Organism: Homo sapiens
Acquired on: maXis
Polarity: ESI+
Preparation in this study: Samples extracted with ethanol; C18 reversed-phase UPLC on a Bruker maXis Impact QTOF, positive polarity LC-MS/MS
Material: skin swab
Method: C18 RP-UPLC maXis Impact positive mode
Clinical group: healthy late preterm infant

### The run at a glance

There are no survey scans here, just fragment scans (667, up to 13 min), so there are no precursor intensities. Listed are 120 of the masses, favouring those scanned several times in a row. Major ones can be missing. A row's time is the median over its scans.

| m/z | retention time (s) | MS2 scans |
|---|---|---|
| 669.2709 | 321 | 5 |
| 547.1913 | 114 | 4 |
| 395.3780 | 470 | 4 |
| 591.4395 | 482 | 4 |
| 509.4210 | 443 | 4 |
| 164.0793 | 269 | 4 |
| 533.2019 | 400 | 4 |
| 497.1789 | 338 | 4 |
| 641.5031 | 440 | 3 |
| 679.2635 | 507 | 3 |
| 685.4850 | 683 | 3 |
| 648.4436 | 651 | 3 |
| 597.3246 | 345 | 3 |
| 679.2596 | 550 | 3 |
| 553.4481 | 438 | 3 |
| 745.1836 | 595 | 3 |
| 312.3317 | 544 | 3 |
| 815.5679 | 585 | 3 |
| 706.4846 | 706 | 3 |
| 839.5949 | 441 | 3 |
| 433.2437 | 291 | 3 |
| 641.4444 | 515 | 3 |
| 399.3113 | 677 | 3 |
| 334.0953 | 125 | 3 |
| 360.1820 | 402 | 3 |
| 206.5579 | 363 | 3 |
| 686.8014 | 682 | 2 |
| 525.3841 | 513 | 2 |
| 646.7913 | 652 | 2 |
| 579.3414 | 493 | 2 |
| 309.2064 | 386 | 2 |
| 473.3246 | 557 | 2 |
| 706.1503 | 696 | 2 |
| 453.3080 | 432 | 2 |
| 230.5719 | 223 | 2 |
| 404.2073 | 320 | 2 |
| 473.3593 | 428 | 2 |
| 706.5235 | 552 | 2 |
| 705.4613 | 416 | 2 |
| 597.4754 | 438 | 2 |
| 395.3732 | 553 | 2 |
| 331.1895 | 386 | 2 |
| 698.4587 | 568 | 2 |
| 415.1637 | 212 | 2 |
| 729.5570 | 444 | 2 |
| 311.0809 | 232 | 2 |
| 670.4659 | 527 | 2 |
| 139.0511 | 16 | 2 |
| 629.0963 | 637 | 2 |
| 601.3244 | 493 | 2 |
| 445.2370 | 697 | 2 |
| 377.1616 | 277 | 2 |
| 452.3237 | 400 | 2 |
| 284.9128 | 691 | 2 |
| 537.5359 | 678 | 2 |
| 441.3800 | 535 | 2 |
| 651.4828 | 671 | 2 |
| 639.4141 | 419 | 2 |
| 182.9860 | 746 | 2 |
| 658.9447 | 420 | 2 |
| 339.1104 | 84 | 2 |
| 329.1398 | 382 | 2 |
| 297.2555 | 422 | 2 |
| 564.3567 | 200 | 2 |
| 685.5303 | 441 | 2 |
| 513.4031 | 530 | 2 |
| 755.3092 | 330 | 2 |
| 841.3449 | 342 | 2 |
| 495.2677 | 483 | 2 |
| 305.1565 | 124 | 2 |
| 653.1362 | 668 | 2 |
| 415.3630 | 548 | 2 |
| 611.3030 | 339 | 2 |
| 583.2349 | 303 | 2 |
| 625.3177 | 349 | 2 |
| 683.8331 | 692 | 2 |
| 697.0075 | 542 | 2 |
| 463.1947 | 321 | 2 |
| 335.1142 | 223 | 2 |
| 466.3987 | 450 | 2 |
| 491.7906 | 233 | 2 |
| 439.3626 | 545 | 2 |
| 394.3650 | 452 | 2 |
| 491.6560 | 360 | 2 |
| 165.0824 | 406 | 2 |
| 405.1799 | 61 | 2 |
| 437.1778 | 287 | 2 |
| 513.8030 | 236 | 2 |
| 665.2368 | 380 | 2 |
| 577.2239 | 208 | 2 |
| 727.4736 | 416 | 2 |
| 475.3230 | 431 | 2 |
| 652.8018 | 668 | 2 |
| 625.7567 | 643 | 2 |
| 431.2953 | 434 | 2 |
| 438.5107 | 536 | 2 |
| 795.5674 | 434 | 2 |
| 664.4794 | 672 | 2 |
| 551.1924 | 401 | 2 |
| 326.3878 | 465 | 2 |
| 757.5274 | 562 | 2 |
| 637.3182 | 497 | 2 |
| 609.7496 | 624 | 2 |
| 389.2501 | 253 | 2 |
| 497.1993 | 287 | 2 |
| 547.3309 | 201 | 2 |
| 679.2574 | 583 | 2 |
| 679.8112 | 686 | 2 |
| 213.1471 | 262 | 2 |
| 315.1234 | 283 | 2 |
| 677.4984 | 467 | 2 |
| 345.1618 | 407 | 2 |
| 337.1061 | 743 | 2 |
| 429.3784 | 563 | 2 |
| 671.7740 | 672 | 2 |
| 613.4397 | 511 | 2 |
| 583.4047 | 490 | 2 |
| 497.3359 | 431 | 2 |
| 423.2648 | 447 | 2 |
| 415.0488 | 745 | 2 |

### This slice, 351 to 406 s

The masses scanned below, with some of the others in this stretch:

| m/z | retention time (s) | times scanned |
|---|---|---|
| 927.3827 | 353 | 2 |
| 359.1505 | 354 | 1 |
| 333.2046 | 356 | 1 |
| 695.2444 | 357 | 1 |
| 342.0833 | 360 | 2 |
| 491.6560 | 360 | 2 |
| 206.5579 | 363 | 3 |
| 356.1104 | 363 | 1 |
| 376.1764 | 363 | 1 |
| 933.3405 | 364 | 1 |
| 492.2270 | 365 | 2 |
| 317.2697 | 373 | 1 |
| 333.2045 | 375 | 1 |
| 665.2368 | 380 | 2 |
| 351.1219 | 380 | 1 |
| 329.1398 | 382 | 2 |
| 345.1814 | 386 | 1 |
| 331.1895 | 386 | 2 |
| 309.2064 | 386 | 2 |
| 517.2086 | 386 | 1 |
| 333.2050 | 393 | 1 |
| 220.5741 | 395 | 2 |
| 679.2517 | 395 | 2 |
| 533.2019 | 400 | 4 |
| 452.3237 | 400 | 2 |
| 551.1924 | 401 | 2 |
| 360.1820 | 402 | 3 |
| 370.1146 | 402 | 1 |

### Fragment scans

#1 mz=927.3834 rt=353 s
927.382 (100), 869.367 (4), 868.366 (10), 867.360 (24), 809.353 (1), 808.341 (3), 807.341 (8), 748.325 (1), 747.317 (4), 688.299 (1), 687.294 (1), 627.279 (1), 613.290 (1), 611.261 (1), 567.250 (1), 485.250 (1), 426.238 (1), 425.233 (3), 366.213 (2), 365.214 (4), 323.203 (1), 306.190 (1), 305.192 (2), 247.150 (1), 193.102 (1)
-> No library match. No confident formula. Mass differences fit C2H4O2 to 867.360, C6H12O6 to 747.317.

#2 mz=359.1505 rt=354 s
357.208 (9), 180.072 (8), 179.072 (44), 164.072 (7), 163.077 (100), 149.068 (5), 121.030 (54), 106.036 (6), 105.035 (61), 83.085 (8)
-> Likely formula C20H22O6 ([M+H]+, ion C20H23O6+). Class: Benzene and substituted derivatives. A better scan would help confirm this.
Annotated peaks: m/z 83.085 C6H11+ | m/z 105.035 C7H5O+ | m/z 121.030 C7H5O2+ | m/z 163.077 C10H11O2+ (C10H12O4 lost) | m/z 179.072 C10H11O3+ (C10H12O3 lost)

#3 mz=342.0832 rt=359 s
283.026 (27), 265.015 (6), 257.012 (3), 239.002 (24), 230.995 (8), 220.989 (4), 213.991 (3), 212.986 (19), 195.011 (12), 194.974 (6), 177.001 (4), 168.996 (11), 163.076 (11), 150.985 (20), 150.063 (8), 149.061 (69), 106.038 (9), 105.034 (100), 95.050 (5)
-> Likely calcium adduct ion: CaC17H19N2OCl+.

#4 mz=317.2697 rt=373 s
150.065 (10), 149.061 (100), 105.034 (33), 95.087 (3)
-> Likely formula C18H36O4 ([M+H]+, ion C18H37O4+).

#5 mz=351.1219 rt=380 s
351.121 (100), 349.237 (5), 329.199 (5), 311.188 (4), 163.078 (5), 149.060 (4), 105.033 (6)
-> Composition C21H19O5+; not identified further. A better scan would help confirm this.
Annotated peaks: m/z 105.033 C7H5O+ | m/z 149.060 C9H9O2+ | m/z 163.078 C10H11O2+ (C11H8O3 lost) | m/z 351.121 C21H19O5+ (precursor)

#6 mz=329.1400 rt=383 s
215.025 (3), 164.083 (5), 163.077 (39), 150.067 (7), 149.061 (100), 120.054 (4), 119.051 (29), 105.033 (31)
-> [M+H]+ of C19H20O5; best candidate, uncertain: 2-(2-benzoyloxyethoxy)ethyl 4-methylbenzoate, Cc1ccc(C(=O)OCCOCCOC(=O)c2ccccc2)cc1.
Chance of each structure for C19H20O5 [M+H]+: 61% 2-(2-benzoyloxyethoxy)ethyl 4-methylbenzoate, Cc1ccc(C(=O)OCCOCCOC(=O)c2ccccc2)cc1 | 39% none of these
Annotated peaks: m/z 105.033 C7H5O+ | m/z 119.051 C8H7O+ | m/z 149.061 C9H9O2+ (C10H12O3 lost) | m/z 163.077 C10H11O2+ (C9H10O3 lost)

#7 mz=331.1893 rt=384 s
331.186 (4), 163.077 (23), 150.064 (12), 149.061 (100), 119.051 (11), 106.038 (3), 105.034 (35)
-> [M+Na]+ of C18H28O4; best candidate, uncertain: 2-(2-heptoxyethoxy)ethyl benzoate, CCCCCCCOCCOCCOC(=O)c1ccccc1.
Chance of each structure for C18H28O4 [M+Na]+: 58% 2-(2-heptoxyethoxy)ethyl benzoate, CCCCCCCOCCOCCOC(=O)c1ccccc1 | 42% none of these
Annotated peaks: m/z 105.034 C7H5O+ | m/z 149.061 C9H9O2+ (C9H19NaO2 lost) | m/z 163.077 C10H11O2+ (C8H17NaO2 lost) | m/z 331.186 C18H28NaO4+ (precursor)

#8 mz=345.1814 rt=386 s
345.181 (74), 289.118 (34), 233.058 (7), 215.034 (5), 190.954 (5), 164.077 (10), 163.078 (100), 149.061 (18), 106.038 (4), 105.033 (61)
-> Likely formula C15H31O5P ([M+Na]+, ion C15H31NaO5P+). A better scan would help confirm this.
Chance of each structure for C15H31O5P [M+Na]+: 33% butyl 3-dibutoxyphosphorylpropanoate, CCCCOC(=O)CCP(=O)(OCCCC)OCCCC | 5% butyl 2-dibutoxyphosphorylpropanoate, CCCCOC(=O)C(C)P(=O)(OCCCC)OCCCC | 62% none of these
Annotated peaks: m/z 105.033 C7H5O+ | m/z 149.061 C9H9O2+ | m/z 233.058 C7H15NaO5P+ (C8H16 lost) | m/z 289.118 C11H23NaO5P+ (C4H8 lost) | m/z 345.181 C15H31NaO5P+ (precursor)

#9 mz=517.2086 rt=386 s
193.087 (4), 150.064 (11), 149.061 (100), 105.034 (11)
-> Best ion formula, uncertain: C27H33O10+.
Annotated peaks: m/z 105.034 C7H5O+ | m/z 149.061 C9H9O2+ | m/z 193.087 C11H13O3+

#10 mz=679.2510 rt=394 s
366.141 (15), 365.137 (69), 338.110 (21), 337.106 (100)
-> Likely formula C19H20O5 ([2M+Na]+, ion C38H40NaO10+). Another ion of the same compound would help confirm this.

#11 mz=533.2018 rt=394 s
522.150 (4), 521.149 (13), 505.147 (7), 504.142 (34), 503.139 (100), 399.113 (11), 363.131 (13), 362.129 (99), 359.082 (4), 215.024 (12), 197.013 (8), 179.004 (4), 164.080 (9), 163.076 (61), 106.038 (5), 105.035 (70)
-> Best ion formula, uncertain: C26H26FN8O4+. The call may need more than this one scan.
Chance of each structure for C26H25FN8O4 [M+H]+: 57% C#CCN(Cc1cc2c(=O)[nH]c(C)nc2cc1C)c1ccc(C(=O)NC(CCc2nn[nH]n2)C(=O)O)c(F)c1 | 43% none of these

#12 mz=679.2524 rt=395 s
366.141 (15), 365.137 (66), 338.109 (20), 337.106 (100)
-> Likely formula C19H20O5 ([2M+Na]+, ion C38H40NaO10+). Another ion of the same compound would help confirm this.

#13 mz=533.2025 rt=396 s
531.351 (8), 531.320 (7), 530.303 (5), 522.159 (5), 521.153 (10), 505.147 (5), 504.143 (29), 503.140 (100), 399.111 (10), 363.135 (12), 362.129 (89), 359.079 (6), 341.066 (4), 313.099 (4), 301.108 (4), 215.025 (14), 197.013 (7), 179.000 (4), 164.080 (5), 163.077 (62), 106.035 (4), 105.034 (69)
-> Best ion formula, uncertain: C26H26FN8O4+. The call may need more than this one scan.
Chance of each structure for C26H25FN8O4 [M+H]+: 36% C#CCN(Cc1cc2c(=O)[nH]c(C)nc2cc1C)c1ccc(C(=O)NC(CCc2nn[nH]n2)C(=O)O)c(F)c1 | 64% none of these

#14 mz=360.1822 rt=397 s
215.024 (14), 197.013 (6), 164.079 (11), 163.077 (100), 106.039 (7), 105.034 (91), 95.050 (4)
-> [M+NH4]+ of C20H22O5; best candidate, uncertain: Di(propylene glycol) dibenzoate, CC(COCC(C)OC(=O)c1ccccc1)OC(=O)c1ccccc1. Class: Benzene and substituted derivatives.
Chance of each structure for C20H22O5 [M+NH4]+: 62% Di(propylene glycol) dibenzoate, CC(COCC(C)OC(=O)c1ccccc1)OC(=O)c1ccccc1 | 14% 2-(2-benzoyloxypropoxy)propyl benzoate, CC(COC(=O)c1ccccc1)OCC(C)OC(=O)c1ccccc1 | 6% 2-(1-benzoyloxypropan-2-yloxy)propyl benzoate, CC(COC(=O)c1ccccc1)OC(C)COC(=O)c1ccccc1 | 4% 3-(3-benzoyloxypropoxy)propyl benzoate, O=C(OCCCOCCCOC(=O)c1ccccc1)c1ccccc1 | 14% none of these
Annotated peaks: m/z 95.050 C6H7O+ | m/z 105.034 C7H5O+ | m/z 163.077 C10H11O2+ (C10H15NO3 lost)

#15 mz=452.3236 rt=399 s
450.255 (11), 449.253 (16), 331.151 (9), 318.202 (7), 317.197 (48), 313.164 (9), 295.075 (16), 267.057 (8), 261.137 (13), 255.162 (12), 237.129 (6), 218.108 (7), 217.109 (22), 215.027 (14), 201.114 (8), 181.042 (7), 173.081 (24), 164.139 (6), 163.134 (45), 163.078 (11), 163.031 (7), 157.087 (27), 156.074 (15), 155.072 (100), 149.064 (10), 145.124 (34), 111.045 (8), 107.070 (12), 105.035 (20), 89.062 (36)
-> [M+NH4]+ of C22H42O8; best candidate, uncertain: Bis[2-(2-butoxyethoxy)ethyl] hexandioate, CCCCOCCOCCOC(=O)CCCCC(=O)OCCOCCOCCCC.
Chance of each structure for C22H42O8 [M+NH4]+: 66% Bis[2-(2-butoxyethoxy)ethyl] hexandioate, CCCCOCCOCCOC(=O)CCCCC(=O)OCCOCCOCCCC | 5% bis[2-[2-(2-methylpropoxy)ethoxy]ethyl] hexanedioate, CC(C)COCCOCCOC(=O)CCCCC(=O)OCCOCCOCC(C)C | 29% none of these
Annotated peaks: m/z 105.035 C7H5O+ | m/z 107.070 C4H11O3+ | m/z 111.045 C6H7O2+ | m/z 145.124 C8H17O2+ | m/z 155.072 C8H11O3+ | m/z 157.087 C8H13O3+ | m/z 163.134 C8H19O3+ | m/z 173.081 C8H13O4+ | m/z 201.114 C10H17O4+ | m/z 217.109 C10H17O5+ | m/z 237.129 C17H17O+

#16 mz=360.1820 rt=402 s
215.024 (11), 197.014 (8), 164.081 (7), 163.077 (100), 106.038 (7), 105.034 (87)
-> [M+NH4]+ of C20H22O5; best candidate, uncertain: Di(propylene glycol) dibenzoate, CC(COCC(C)OC(=O)c1ccccc1)OC(=O)c1ccccc1. Class: Benzene and substituted derivatives.
Chance of each structure for C20H22O5 [M+NH4]+: 62% Di(propylene glycol) dibenzoate, CC(COCC(C)OC(=O)c1ccccc1)OC(=O)c1ccccc1 | 14% 2-(2-benzoyloxypropoxy)propyl benzoate, CC(COC(=O)c1ccccc1)OCC(C)OC(=O)c1ccccc1 | 6% 2-(1-benzoyloxypropan-2-yloxy)propyl benzoate, CC(COC(=O)c1ccccc1)OC(C)COC(=O)c1ccccc1 | 4% 3-(3-benzoyloxypropoxy)propyl benzoate, O=C(OCCCOCCCOC(=O)c1ccccc1)c1ccccc1 | 14% none of these
Annotated peaks: m/z 105.034 C7H5O+ | m/z 163.077 C10H11O2+ (C10H15NO3 lost)

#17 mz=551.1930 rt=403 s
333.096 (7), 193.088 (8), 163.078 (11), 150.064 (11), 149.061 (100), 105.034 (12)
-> Likely formula C30H30O10 ([M+H]+, ion C30H31O10+).
Chance of each structure for C30H30O10 [M+H]+: 19% O=C(OCCOCCOC(=O)c1ccccc1C(=O)OCCOCCOC(=O)c1ccccc1)c1ccccc1 (in silico) | 81% none of these
Annotated peaks: m/z 105.034 C7H5O+ | m/z 149.061 C9H9O2+ | m/z 163.078 C10H11O2+ | m/z 193.088 C11H13O3+ | m/z 333.096 C17H17O7+

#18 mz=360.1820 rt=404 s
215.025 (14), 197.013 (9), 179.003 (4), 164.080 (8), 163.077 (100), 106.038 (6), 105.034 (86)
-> [M+NH4]+ of C20H22O5; best candidate, uncertain: Di(propylene glycol) dibenzoate, CC(COCC(C)OC(=O)c1ccccc1)OC(=O)c1ccccc1. Class: Benzene and substituted derivatives.
Chance of each structure for C20H22O5 [M+NH4]+: 62% Di(propylene glycol) dibenzoate, CC(COCC(C)OC(=O)c1ccccc1)OC(=O)c1ccccc1 | 14% 2-(2-benzoyloxypropoxy)propyl benzoate, CC(COC(=O)c1ccccc1)OCC(C)OC(=O)c1ccccc1 | 6% 2-(1-benzoyloxypropan-2-yloxy)propyl benzoate, CC(COC(=O)c1ccccc1)OC(C)COC(=O)c1ccccc1 | 4% 3-(3-benzoyloxypropoxy)propyl benzoate, O=C(OCCCOCCCOC(=O)c1ccccc1)c1ccccc1 | 14% none of these
Annotated peaks: m/z 105.034 C7H5O+ | m/z 163.077 C10H11O2+ (C10H15NO3 lost)

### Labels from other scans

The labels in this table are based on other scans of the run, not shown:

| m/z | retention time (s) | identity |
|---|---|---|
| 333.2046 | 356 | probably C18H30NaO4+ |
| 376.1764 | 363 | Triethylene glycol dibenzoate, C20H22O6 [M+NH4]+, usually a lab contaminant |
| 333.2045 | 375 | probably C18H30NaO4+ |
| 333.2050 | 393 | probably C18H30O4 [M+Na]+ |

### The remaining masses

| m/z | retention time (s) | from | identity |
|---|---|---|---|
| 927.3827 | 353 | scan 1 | not assigned |
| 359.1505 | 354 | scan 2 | probably C20H22O6 [M+H]+ |
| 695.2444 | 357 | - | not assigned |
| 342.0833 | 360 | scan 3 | probably a calcium adduct ion |
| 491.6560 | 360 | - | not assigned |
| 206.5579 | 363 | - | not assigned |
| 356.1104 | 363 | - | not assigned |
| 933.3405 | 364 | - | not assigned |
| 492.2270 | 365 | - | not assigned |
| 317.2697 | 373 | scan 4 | probably C18H36O4 [M+H]+ |
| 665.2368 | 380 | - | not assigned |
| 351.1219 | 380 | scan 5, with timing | probably C21H19O5+, though it may just be [M+Na]+ of the molecule that gives 329.1398 (tentatively 2-(2-benzoyloxyethoxy)ethyl 4-methylbenzoate), usually a lab contaminant |
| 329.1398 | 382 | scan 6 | tentatively 2-(2-benzoyloxyethoxy)ethyl 4-methylbenzoate, C19H20O5 [M+H]+, usually a lab contaminant |
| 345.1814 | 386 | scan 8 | probably C15H31O5P [M+Na]+ |
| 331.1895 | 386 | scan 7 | tentatively 2-(2-heptoxyethoxy)ethyl benzoate, C18H28O4 [M+Na]+, usually a lab contaminant |
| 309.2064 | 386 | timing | probably [M+H]+ of the molecule that gives 331.1895 (tentatively 2-(2-heptoxyethoxy)ethyl benzoate), usually a lab contaminant |
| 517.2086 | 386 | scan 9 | tentatively C27H33O10+ |
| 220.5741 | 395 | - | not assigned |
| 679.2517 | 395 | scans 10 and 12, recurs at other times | probably C19H20O5 [2M+Na]+ (perhaps background, or a peak's tail) |
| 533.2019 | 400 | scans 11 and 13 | tentatively C26H26FN8O4+ |
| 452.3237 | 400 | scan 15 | tentatively Bis[2-(2-butoxyethoxy)ethyl] hexandioate, C22H42O8 [M+NH4]+, usually a lab contaminant |
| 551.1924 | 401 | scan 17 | probably C30H30O10 [M+H]+ |
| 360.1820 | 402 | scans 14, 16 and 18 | tentatively Di(propylene glycol) dibenzoate, C20H22O5 [M+NH4]+, usually a lab contaminant |
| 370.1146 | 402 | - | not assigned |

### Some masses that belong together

- At 386 s, 2 masses probably come from one molecule, tentatively 2-(2-heptoxyethoxy)ethyl benzoate (C18H28O4), usually a lab contaminant: 331.1895 [M+Na]+ and 309.2064 [M+H]+.